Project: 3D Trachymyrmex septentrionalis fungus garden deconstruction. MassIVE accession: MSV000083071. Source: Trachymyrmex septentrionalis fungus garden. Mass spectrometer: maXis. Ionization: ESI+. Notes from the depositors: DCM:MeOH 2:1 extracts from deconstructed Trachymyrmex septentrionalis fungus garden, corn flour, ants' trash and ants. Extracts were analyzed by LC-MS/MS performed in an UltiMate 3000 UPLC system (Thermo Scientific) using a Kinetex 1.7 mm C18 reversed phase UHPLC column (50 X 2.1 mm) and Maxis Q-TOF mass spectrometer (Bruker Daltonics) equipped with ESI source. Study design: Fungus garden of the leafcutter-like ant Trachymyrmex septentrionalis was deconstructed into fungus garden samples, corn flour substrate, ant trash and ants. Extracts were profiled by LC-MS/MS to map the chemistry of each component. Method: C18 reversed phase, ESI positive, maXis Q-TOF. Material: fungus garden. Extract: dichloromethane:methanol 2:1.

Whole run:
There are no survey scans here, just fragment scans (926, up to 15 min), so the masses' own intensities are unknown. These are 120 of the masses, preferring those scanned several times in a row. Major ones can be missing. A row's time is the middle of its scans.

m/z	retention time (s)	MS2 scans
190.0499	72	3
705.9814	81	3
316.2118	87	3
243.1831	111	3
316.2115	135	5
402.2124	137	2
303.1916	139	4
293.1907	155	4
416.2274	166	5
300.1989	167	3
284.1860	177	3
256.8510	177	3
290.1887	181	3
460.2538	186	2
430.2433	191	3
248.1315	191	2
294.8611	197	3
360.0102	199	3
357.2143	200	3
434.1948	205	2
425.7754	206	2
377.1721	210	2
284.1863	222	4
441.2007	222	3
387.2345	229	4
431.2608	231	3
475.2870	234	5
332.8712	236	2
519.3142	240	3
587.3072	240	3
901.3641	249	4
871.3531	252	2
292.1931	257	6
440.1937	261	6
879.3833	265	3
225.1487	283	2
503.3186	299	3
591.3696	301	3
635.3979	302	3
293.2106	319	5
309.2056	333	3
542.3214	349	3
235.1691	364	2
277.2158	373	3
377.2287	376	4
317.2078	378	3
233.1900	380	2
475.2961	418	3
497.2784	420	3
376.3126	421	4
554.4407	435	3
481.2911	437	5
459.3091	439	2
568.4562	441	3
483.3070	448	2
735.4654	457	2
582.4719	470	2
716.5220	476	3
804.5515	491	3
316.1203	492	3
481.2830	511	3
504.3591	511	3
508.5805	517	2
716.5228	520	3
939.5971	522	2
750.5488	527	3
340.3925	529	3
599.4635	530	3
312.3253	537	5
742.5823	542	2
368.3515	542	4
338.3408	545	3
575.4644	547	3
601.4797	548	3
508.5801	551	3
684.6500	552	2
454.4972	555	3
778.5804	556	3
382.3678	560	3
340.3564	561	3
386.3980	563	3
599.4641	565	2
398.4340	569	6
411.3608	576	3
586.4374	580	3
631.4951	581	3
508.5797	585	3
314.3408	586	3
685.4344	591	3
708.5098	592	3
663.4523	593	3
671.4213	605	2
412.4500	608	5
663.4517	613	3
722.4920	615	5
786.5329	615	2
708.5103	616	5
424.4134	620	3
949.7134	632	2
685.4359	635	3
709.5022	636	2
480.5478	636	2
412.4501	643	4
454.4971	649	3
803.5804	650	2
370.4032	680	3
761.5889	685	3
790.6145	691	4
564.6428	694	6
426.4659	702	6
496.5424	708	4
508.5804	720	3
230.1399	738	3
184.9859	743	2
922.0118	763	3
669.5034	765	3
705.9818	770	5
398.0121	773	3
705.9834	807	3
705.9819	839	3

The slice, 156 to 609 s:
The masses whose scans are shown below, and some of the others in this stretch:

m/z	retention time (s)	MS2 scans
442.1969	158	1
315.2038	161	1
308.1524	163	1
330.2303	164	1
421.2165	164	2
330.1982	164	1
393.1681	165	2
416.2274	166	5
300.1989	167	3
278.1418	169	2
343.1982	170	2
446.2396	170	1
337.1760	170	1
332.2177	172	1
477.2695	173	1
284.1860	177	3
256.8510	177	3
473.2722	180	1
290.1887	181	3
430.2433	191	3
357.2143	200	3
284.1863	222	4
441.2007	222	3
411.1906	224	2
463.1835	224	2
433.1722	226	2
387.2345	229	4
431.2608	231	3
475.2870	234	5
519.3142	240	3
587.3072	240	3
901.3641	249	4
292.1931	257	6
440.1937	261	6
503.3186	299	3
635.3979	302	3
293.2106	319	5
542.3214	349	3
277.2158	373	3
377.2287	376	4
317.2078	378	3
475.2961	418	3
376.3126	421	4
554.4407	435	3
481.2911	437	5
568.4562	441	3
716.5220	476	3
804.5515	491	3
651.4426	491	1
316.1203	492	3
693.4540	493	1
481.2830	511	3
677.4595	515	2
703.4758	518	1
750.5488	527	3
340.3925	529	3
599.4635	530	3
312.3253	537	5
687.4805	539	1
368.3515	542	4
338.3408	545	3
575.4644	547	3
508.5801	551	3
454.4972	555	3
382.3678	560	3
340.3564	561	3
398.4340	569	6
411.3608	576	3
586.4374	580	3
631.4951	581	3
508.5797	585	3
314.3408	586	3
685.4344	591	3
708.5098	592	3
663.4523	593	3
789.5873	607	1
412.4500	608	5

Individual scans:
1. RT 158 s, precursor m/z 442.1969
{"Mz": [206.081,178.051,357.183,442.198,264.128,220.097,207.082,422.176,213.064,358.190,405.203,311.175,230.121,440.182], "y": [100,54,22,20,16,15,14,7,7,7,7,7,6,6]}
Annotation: Ion formula probably C23H28N3O6+. This scan alone may not settle the call.
Peaks:
m/z 442.198 C23H28N3O6+ (precursor)
m/z 357.183 C20H25N2O4+
m/z 311.175 C19H23N2O2+
m/z 264.128 C17H16N2O+•
m/z 220.097 C12H14NO3+
m/z 206.081 C11H12NO3+
m/z 178.051 C9H8NO3+

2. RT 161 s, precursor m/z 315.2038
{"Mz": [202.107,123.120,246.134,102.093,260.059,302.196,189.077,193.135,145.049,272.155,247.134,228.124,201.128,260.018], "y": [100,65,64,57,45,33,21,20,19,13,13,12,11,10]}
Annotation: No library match. No confident formula. By mass alone: 102.093 C5H12NO+.

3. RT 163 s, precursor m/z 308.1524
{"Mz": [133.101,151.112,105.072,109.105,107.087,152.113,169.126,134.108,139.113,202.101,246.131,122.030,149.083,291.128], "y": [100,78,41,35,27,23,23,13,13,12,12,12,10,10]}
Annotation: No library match. No confident formula. By mass alone: 139.113 C9H15O+, 133.101 C10H13+, 107.087 C8H11+.

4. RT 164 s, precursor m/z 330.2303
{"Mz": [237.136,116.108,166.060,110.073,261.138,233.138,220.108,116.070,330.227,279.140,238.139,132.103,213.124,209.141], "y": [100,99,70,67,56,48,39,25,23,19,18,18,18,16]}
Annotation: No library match. No confident formula. By mass alone: 132.103 C6H14NO2+, 116.108 C6H14NO+, 116.070 C5H10NO2+.

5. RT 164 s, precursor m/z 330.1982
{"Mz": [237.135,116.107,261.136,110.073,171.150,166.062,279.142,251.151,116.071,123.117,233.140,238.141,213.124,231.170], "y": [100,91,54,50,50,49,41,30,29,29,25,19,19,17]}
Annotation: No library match. No confident formula. By mass alone: 123.117 C9H15+, 116.071 C5H10NO2+.

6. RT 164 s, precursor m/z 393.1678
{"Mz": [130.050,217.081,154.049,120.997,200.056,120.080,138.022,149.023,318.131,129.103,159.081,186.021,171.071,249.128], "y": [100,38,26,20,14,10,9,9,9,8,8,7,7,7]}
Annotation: Likely formula C16H28N2O7S ([M+H]+, ion C16H29N2O7S+). This scan alone may not settle the call.
Peaks:
m/z 249.128 C10H21N2O3S+
m/z 217.081 C8H13N2O5+
m/z 200.056 C8H10NO5+
m/z 159.081 C11H11O+
m/z 149.023 C8H5O3+
m/z 130.050 C5H8NO3+
m/z 129.103 C6H13N2O+

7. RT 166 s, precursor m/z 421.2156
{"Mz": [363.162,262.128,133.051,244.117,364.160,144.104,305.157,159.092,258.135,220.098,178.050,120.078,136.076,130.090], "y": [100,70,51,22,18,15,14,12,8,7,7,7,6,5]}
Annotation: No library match. Tentative formulas, best first: C22H33N2O4S+, score 0.23. By mass alone: 159.092 C10H11N2+.

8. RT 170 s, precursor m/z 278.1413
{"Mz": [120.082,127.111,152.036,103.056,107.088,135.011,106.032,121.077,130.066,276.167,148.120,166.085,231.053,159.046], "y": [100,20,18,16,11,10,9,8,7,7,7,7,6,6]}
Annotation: Likely formula C12H23NO4S ([M+H]+, ion C12H24NO4S+). Class: Carboxylic acids and derivatives. This scan alone may not settle the call.
Peaks:
m/z 135.011 C4H7O3S+
m/z 130.066 C9H8N+
m/z 120.082 C8H10N+
m/z 106.032 C3H8NOS+
Candidates for C12H23NO4S [M+H]+, with the chance of each:
CCCCCCCC(=O)S(=O)CCC(N)C(=O)O (in silico) (0.14)
none of these (0.86)

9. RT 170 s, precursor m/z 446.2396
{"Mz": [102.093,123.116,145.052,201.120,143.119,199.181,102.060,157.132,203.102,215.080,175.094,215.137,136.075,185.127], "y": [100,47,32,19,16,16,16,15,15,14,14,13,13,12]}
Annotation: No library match. No confident formula. By mass alone: 143.119 C7H15N2O+.

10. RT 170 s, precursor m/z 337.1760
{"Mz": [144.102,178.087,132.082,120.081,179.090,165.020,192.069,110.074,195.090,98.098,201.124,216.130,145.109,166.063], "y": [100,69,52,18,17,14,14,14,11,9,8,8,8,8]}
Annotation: Ion formula probably C17H25N2O5+. Class: Carboxylic acids and derivatives.
Peaks:
m/z 201.124 C9H17N2O3+
m/z 195.090 C10H13NO3+•
m/z 178.087 C10H12NO2+
m/z 144.102 C7H14NO2+
m/z 132.082 C9H10N+
m/z 120.081 C8H10N+
Candidates for C17H24N2O5 [M+H]+, with the chance of each:
CC(C)CC(NC(=O)C(Cc1ccccc1)NCC(=O)O)C(=O)O (0.37)
none of these (0.63)

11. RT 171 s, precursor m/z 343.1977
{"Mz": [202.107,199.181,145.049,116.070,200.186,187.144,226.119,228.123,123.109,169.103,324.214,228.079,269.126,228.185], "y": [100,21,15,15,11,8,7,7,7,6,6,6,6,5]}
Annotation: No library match. Tentative formulas, best first: C15H27N4O5+, score 0.11.

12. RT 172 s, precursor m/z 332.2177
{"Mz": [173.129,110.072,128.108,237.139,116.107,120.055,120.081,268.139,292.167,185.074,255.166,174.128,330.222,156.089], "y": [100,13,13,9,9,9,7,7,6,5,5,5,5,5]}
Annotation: Likely formula C15H29N3O5 ([M+H]+, ion C15H30N3O5+).
Peaks:
m/z 174.128 C12H16N+
m/z 173.129 C8H17N2O2+
m/z 128.108 C7H14NO+
m/z 120.081 C8H10N+
m/z 120.055 C6H6N3+
m/z 116.107 C6H14NO+
m/z 110.072 C5H8N3+
Candidates for C15H29N3O5 [M+H]+, with the chance of each:
Thr-Val-Leu, CC(C)CC(NC(=O)C(NC(=O)C(N)C(C)O)C(C)C)C(=O)O (0.14)
Ser-Leu-Leu, CC(C)CC(NC(=O)C(CC(C)C)NC(=O)C(N)CO)C(=O)O (0.09)
Ser-Ile-Ile, CCC(C)C(NC(=O)C(NC(=O)C(N)CO)C(C)CC)C(=O)O (0.08)
Ser-Ile-Leu, CCC(C)C(NC(=O)C(N)CO)C(=O)NC(CC(C)C)C(=O)O (0.05)
none of these (0.64)

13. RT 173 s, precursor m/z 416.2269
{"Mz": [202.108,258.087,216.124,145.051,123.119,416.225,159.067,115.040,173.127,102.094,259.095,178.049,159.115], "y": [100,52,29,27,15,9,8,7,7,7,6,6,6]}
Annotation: Likely formula C20H33NO8 ([M+H]+, ion C20H34NO8+). This scan alone may not settle the call.
Peaks:
m/z 416.225 C20H34NO8+ (precursor)
m/z 216.124 C10H18NO4+
m/z 202.108 C9H16NO4+
m/z 145.051 C6H9O4+
m/z 115.040 C5H7O3+
Candidates for C20H33NO8 [M+H]+, with the chance of each:
COC(=O)CCC(=O)OCCN1C(C)(C)CC(OC(=O)CCC(=O)O)CC1(C)C (in silico) (0.16)
none of these (0.84)

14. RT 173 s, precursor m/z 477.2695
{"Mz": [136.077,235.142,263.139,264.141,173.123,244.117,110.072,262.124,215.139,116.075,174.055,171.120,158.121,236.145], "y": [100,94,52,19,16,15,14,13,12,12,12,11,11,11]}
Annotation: Ion formula probably C24H37N4O6+.
Peaks:
m/z 263.139 C14H19N2O3+
m/z 262.124 C18H16NO+
m/z 235.142 C8H19N4O4+
m/z 215.139 C10H19N2O3+
m/z 174.055 C10H8NO2+
m/z 136.077 C8H10NO+
m/z 110.072 C5H8N3+

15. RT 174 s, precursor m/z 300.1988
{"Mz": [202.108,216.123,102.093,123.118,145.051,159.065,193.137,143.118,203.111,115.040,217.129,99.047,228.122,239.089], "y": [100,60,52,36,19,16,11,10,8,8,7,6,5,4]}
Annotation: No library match. No confident formula. By mass alone: 123.118 C9H15+.

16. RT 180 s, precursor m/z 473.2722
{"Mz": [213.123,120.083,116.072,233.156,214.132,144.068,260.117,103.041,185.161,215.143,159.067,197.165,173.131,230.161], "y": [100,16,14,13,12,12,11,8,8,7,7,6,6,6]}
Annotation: Likely formula C25H36N4O5 ([M+H]+, ion C25H37N4O5+). This scan alone may not settle the call.
Peaks:
m/z 260.117 C14H16N2O3+•
m/z 215.143 C15H19O+
m/z 213.123 C10H17N2O3+
m/z 197.165 C11H21N2O+
m/z 159.067 C8H7N4+
Candidates for C25H36N4O5 [M+H]+, with the chance of each:
Ile-Phe-Pro-Pro, CCC(C)C(N)C(=O)NC(Cc1ccccc1)C(=O)N1CCCC1C(=O)N1CCCC1C(=O)O (0.08)
CCC(C)C(NC(=O)C(N)Cc1ccccc1)C(=O)N1CCCC1C(=O)N1CCCC1C(=O)O (in silico) (0.08)
CC(C)CC(NC(=O)C(N)Cc1ccccc1)C(=O)N1CCCC1C(=O)N1CCCC1C(=O)O (in silico) (0.07)
none of these (0.77)

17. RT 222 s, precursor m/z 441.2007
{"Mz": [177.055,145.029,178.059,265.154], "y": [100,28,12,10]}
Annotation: Level 2: Diferuloyl putrescine | C24H28N2O6 | [M+H]+ | COc1cc(C=CC(=O)NCCCCNC(=O)C=Cc2ccc(O)c(OC)c2)ccc1O. Belongs to Phenols.
Peaks:
m/z 177.055 C10H9O3+ feruloyl acylium
m/z 145.029 C9H5O2+

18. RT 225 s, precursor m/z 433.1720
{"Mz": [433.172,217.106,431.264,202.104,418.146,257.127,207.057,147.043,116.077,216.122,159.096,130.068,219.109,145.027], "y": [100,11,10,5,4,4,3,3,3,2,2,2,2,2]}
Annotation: [M+Na]+ of C23H26N2O5; best candidate, uncertain: COc1cc(C=CC(=O)NCCCCNC(=O)C=Cc2ccc(O)cc2)ccc1O. Class: Cinnamic acids and derivatives. This ion alone may not settle the call.
Peaks:
m/z 433.172 C23H26N2NaO5+ (precursor)
m/z 257.127 C13H18N2NaO2+
m/z 217.106 C8H18NaO5+
m/z 207.057 C13H7N2O+
m/z 147.043 C7H8NaO2+
m/z 145.027 C7H6NaO2+

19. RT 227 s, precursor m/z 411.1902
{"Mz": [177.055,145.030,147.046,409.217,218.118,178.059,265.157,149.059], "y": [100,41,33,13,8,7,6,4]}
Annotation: Elutes with scan 18, and together they fit one molecule, C23H26N2O5, as [M+Na]+ there and [M+H]+ here. Likely COc1cc(C=CC(=O)NCCCCNC(=O)C=Cc2ccc(O)cc2)ccc1O (C23H26N2O5, [M+H]+). Class: Cinnamic acids and derivatives.
Peaks:
m/z 265.157 C14H21N2O3+
m/z 218.118 C13H16NO2+ from *CCCCNC(=O)C=Cc1ccc(O)cc1
m/z 177.055 C10H9O3+ feruloyl acylium
m/z 147.046 C9H7O2+ coumaroyl acylium
m/z 145.030 C9H5O2+
Candidates for C23H26N2O5 [M+H]+, with the chance of each:
COc1cc(C=CC(=O)NCCCCNC(=O)C=Cc2ccc(O)cc2)ccc1O (0.70)
Coumaroyl feruloylputrescine, COc1cc(C=CC(=O)N(CCCCN)C(=O)C=Cc2ccc(O)cc2)ccc1O (0.04)
none of these (0.26)

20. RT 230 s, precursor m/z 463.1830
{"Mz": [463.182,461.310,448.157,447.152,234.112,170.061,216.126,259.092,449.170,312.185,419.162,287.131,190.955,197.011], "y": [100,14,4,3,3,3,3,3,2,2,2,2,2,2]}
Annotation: Elutes with scan 17, and together they fit one molecule, C24H28N2O6, as [M+H]+ there and [M+Na]+ here. The ion is then C24H28N2NaO6+.
Peaks:
m/z 463.182 C24H28N2NaO6+ (precursor)
m/z 449.170 C23H26N2NaO6+
m/z 447.152 C23H24N2NaO6+
m/z 216.126 C13H16N2O+•
m/z 170.061 C11H8NO+

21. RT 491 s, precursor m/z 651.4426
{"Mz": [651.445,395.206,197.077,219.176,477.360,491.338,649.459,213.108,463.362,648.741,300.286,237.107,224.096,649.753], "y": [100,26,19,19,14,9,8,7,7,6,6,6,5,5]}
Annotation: Ion formula probably C35H64NaO9+.
Peaks:
m/z 651.445 C35H64NaO9+ (precursor)
m/z 491.338 C27H48NaO6+
m/z 477.360 C29H49O5+
m/z 463.362 C25H51O7+
m/z 395.206 C19H32NaO7+
m/z 219.176 C15H23O+

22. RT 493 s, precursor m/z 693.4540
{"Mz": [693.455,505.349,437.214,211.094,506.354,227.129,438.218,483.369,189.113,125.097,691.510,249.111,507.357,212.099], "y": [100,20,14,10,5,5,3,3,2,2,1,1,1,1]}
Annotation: Ion formula probably C37H66NaO10+.
Peaks:
m/z 693.455 C37H66NaO10+ (precursor)
m/z 505.349 C28H50NaO6+
m/z 437.214 C21H34NaO8+
m/z 249.111 C12H18NaO4+
m/z 227.129 C12H19O4+
m/z 211.094 C9H16NaO4+
m/z 189.113 C9H17O4+
m/z 125.097 C8H13O+

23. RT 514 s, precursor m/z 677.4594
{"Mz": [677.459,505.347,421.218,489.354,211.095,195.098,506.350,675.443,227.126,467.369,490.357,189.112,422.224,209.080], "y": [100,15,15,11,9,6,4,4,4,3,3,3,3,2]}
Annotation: Composition C37H66NaO9+; not identified further. Class: Glycerolipids.
Peaks:
m/z 677.459 C37H66NaO9+ (precursor)
m/z 489.354 C28H50NaO5+
m/z 467.369 C26H52NaO5+
m/z 421.218 C21H34NaO7+
m/z 227.126 C10H20NaO4+
m/z 211.095 C9H16NaO4+
m/z 209.080 C9H14NaO4+
m/z 189.112 C9H17O4+

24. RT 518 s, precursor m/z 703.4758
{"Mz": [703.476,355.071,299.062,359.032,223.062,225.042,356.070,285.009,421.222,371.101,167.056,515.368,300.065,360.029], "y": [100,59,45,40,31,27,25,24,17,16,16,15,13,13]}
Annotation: Likely siloxane background ion.

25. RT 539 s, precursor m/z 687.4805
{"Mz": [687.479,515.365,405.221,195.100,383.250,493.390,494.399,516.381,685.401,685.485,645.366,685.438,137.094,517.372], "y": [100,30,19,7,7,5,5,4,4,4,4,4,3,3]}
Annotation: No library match. No confident formula.

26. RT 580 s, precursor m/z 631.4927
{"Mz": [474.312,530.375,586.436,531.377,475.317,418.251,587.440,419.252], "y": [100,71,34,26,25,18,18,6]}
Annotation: Ion formula probably C37H68NaO6+. This scan alone may not settle the call. Some main peaks are unassigned, so the spectrum may be mixed.

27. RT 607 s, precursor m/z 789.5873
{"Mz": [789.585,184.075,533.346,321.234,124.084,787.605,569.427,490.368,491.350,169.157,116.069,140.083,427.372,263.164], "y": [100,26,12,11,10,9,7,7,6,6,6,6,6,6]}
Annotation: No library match. No confident formula.

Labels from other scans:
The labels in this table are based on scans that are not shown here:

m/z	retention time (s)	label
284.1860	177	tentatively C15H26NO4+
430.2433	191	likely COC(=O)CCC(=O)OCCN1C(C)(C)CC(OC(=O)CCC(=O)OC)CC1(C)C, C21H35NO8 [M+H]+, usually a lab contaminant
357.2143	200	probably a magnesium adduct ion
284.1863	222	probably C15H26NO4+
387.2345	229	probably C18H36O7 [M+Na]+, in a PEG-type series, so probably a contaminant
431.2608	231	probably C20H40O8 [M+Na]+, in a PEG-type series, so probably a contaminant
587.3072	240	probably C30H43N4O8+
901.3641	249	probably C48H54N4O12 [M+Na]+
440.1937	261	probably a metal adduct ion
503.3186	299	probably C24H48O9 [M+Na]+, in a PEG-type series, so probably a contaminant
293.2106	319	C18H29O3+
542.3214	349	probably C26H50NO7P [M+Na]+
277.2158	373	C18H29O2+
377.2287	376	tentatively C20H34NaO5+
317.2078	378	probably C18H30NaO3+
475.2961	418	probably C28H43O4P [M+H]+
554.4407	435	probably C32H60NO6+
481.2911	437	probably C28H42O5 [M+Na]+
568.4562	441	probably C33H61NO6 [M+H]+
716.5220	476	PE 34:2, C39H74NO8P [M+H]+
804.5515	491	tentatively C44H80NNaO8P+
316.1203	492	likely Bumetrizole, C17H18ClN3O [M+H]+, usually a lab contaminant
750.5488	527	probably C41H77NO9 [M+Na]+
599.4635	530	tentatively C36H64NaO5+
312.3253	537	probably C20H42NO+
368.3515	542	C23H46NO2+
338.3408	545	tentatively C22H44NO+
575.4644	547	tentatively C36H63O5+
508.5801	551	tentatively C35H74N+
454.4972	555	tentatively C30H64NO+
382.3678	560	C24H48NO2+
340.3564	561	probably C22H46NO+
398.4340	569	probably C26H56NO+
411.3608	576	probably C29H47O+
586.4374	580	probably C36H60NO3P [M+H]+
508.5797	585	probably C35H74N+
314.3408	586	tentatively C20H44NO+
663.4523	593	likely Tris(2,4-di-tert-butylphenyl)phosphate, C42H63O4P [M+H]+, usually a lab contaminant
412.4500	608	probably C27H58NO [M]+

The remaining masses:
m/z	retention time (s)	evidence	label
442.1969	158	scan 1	tentatively C23H28N3O6+
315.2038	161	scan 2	unassigned
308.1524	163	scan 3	unassigned
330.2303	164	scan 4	unassigned
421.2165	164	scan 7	unassigned
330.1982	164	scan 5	unassigned
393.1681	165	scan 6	probably C16H28N2O7S [M+H]+
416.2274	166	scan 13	probably C20H33NO8 [M+H]+
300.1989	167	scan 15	unassigned
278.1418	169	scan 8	probably C12H23NO4S [M+H]+
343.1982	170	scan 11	unassigned
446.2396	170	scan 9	unassigned
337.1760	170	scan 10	tentatively C17H25N2O5+
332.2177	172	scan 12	probably C15H29N3O5 [M+H]+
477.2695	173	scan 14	tentatively C24H37N4O6+
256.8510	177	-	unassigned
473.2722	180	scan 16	probably C25H36N4O5 [M+H]+
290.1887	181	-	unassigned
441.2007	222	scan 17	putatively Diferuloyl putrescine, C24H28N2O6 [M+H]+
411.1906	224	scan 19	likely COc1cc(C=CC(=O)NCCCCNC(=O)C=Cc2ccc(O)cc2)ccc1O, C23H26N2O5 [M+H]+
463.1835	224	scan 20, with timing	probably [M+Na]+ of the molecule that gives 441.2007 (putatively Diferuloyl putrescine)
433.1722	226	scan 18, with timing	probably [M+Na]+ of the molecule that gives 411.1906 (C23H26N2O5)
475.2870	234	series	likely an ethoxylated polymer, in a series with steps of C2H4O
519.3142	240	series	likely an ethoxylated polymer, in a series with steps of C2H4O
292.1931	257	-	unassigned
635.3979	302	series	likely an ethoxylated polymer, in a series with steps of C2H4O
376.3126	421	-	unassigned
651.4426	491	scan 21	tentatively C35H64NaO9+
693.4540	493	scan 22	tentatively C37H66NaO10+
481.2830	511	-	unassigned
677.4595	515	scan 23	C37H66NaO9+
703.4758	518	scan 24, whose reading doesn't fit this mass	unassigned
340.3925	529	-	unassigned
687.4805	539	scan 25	unassigned
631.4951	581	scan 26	tentatively C37H68NaO6+ (the spectrum may be mixed)
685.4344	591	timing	probably [M+Na]+ of the molecule that gives 663.4523 (likely Tris(2,4-di-tert-butylphenyl)phosphate), usually a lab contaminant
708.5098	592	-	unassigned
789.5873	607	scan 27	unassigned

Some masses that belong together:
- At 222 s, 2 masses probably come from one molecule, putatively Diferuloyl putrescine (C24H28N2O6): 441.2007 [M+H]+ and 463.1835 [M+Na]+.
- At 224 s, 2 masses probably come from one molecule, likely COc1cc(C=CC(=O)NCCCCNC(=O)C=Cc2ccc(O)cc2)ccc1O (C23H26N2O5): 411.1906 [M+H]+ and 433.1722 [M+Na]+.
- At 593 s, 2 masses probably come from one molecule, likely Tris(2,4-di-tert-butylphenyl)phosphate (C42H63O4P), usually a lab contaminant: 663.4523 [M+H]+ and 685.4344 [M+Na]+.